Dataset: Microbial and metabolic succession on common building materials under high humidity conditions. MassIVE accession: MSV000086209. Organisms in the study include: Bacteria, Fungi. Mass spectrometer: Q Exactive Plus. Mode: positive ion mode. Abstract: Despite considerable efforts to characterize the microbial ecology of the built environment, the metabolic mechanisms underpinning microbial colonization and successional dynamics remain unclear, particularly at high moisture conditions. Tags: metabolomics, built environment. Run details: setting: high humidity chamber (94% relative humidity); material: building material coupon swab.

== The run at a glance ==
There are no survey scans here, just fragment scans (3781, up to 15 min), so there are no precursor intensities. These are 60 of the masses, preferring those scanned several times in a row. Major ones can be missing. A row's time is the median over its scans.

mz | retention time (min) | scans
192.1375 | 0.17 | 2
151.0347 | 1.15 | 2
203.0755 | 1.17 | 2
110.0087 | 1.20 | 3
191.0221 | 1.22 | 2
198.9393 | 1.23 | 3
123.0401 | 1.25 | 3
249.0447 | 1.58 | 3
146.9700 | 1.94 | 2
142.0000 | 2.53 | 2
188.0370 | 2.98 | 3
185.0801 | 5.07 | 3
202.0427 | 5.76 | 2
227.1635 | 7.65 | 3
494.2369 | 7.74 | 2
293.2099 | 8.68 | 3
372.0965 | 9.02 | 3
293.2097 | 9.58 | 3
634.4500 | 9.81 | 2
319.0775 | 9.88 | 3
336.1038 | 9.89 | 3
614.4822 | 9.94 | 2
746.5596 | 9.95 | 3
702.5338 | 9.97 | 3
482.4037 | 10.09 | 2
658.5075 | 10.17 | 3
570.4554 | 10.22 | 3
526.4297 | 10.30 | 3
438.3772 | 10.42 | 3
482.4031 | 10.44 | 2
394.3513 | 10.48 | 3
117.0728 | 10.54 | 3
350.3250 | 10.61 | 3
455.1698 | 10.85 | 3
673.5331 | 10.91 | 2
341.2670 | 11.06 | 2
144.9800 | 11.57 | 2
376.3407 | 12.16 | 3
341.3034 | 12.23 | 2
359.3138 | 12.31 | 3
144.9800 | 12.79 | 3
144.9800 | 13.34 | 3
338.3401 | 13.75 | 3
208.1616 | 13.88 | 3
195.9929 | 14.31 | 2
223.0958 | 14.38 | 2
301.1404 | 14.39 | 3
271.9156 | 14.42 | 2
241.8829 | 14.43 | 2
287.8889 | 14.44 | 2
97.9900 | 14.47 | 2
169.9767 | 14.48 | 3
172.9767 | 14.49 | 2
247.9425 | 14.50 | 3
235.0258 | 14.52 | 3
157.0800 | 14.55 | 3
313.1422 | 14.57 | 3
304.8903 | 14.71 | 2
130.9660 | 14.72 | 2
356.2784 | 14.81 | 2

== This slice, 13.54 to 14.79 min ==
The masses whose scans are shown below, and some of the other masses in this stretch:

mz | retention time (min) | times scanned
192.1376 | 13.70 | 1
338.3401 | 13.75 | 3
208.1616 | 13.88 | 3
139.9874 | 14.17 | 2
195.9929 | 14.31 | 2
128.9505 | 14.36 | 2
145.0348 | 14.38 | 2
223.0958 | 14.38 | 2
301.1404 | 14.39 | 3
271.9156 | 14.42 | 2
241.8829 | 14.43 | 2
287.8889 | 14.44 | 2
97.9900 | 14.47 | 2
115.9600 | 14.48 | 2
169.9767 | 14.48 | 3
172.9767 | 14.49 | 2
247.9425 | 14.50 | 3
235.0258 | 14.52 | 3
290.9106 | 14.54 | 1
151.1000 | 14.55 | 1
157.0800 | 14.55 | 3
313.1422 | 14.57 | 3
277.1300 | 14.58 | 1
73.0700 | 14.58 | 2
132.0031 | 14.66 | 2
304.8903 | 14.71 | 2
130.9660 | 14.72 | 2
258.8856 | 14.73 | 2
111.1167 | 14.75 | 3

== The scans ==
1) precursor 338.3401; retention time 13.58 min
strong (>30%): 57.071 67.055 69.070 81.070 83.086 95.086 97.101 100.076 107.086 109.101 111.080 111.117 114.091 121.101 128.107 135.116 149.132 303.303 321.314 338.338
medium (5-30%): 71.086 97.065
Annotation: Composition C22H44NO+; not identified further. Confidence 1.00.
Peaks: 338.338 C22H44NO+ (precursor); 321.314 C22H41O+ (loss of NH3); 303.303 C22H39+ (loss of H2O + NH3); 149.132 C11H17+; 135.116 C10H15+; 128.107 C7H14NO+; 121.101 C9H13+; 114.091 C6H12NO+; 111.117 C8H15+; 111.080 C7H11O+; 109.101 C8H13+; 107.086 C8H11+; 100.076 C5H10NO+; 97.101 C7H13+; 97.065 C6H9O+; 95.086 C7H11+; 83.086 C6H11+; 81.070 C6H9+; 71.086 C5H11+; 69.070 C5H9+; 67.055 C5H7+; 57.071 C4H9+

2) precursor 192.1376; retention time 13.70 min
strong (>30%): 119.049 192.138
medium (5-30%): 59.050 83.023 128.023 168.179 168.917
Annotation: Composition C12H18NO+; not identified further. Confidence 1.00.
Peaks: 192.138 C12H18NO+ (precursor); 119.049 C8H7O+ (loss of C4H11N); 59.050 C3H7O+

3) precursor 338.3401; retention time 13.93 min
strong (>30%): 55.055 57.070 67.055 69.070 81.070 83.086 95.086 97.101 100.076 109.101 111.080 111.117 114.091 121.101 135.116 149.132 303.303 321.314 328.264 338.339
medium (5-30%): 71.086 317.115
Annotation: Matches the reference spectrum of FA 22:1 amide: C22H43NO, ion [M+H]+. The chain is known only by its carbons and double bonds.
Peaks: 338.339 C22H44NO+ (precursor); 321.314 C22H41O+ (loss of NH3); 303.303 C22H39+ (loss of H2O + NH3); 149.132 C11H17+; 135.116 C10H15+; 121.101 C9H13+; 114.091 C6H12NO+; 111.117 C8H15+; 111.080 C7H11O+; 109.101 C8H13+; 100.076 C5H10NO+; 97.101 C7H13+; 95.086 C7H11+; 83.086 C6H11+; 81.070 C6H9+; 71.086 C5H11+; 69.070 C5H9+; 67.055 C5H7+; 57.070 C4H9+; 55.055 C4H7+

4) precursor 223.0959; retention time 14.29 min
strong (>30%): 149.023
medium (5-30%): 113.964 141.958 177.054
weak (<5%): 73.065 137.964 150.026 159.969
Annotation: Diethyl phthalate, CCOC(=O)c1ccccc1C(=O)OCC; C12H14O4, [M+H]+. No standard was run. Confidence 0.94.
Candidates for C12H14O4 [M+H]+, with the chance of each: Diethyl phthalate, CCOC(=O)c1ccccc1C(=O)OCC: 0.94; not listed: 0.06
Peaks: 177.054 C10H9O3+ (loss of C2H6O); 149.023 C8H5O3+ (loss of C4H10O)

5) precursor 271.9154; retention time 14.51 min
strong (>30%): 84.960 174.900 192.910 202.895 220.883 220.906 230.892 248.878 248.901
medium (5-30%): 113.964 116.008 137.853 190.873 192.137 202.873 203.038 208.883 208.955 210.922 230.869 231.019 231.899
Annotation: Reads as inorganic or metal-containing ion. Confidence 0.80.

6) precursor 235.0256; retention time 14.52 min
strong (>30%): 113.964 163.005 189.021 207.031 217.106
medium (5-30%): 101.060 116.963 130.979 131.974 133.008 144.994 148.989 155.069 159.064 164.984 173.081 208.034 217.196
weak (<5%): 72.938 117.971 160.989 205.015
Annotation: Reads as iron adduct ion (FeC7H15O5+). Confidence 0.90.

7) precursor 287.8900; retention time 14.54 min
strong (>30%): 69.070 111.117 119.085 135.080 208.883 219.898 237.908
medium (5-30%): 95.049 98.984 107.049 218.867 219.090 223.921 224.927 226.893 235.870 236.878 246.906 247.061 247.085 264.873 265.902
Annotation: Fragments with one fitting formula: 69.070 C5H9+.

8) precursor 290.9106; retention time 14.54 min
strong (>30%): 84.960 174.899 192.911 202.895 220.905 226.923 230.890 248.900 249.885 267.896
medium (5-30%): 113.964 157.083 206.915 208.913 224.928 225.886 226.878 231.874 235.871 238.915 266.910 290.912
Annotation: Reads as inorganic or metal-containing ion. Confidence 0.80.

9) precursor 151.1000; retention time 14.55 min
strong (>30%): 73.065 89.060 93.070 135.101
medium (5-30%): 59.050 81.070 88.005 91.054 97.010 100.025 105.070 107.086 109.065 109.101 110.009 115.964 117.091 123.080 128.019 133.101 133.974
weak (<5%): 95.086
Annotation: Fragments with one fitting formula: 109.101 C8H13+, 107.086 C8H11+, 105.070 C8H9+, 93.070 C7H9+, 91.054 C7H7+, 81.070 C6H9+.

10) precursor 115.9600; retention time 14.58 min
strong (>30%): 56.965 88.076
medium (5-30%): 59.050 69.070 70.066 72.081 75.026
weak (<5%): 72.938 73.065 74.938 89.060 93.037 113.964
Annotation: Unassigned.

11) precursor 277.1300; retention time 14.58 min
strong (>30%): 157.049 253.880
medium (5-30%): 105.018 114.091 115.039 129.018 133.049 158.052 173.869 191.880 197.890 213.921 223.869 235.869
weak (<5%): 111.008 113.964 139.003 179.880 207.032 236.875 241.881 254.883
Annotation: Fragments with one fitting formula: 115.039 C5H7O3+, 105.018 C3H5O4+.

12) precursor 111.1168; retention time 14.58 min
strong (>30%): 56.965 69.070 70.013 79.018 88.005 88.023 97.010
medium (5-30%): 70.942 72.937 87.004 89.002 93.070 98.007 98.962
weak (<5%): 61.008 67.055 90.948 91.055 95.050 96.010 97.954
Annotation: Composition C8H15+; not identified further. This scan alone may not settle the call. Some main peaks are unassigned, so the spectrum may be mixed.

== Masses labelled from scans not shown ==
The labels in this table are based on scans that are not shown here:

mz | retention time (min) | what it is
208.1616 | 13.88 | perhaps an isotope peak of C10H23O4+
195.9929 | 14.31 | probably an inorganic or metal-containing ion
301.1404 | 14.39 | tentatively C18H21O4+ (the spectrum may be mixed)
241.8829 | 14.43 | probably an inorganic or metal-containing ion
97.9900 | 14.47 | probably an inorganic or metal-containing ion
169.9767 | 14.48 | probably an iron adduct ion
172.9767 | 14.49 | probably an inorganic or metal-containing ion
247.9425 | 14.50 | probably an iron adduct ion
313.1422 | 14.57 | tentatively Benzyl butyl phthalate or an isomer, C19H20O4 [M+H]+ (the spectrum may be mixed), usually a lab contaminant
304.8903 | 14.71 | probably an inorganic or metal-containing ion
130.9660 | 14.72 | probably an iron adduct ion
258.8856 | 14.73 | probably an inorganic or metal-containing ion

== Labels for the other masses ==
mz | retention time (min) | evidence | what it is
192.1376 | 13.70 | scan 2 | C12H18NO+
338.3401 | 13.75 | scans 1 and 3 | putatively FA 22:1 amide, C22H43NO [M+H]+, usually a lab contaminant
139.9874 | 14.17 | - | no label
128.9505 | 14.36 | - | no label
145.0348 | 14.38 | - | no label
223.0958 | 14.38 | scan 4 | Diethyl phthalate, C12H14O4 [M+H]+, usually a lab contaminant
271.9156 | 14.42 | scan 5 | probably an inorganic or metal-containing ion
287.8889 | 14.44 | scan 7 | no label
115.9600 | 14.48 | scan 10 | no label
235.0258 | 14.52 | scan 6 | probably an iron adduct ion
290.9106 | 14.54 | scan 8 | probably an inorganic or metal-containing ion
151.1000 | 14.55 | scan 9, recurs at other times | no label (perhaps background, or a peak's tail)
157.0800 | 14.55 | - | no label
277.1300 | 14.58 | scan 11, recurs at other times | no label (perhaps background, or a peak's tail)
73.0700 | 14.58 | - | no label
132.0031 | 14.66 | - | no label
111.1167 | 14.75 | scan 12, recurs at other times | probably C8H15+ (the spectrum may be mixed) (perhaps background, or a peak's tail)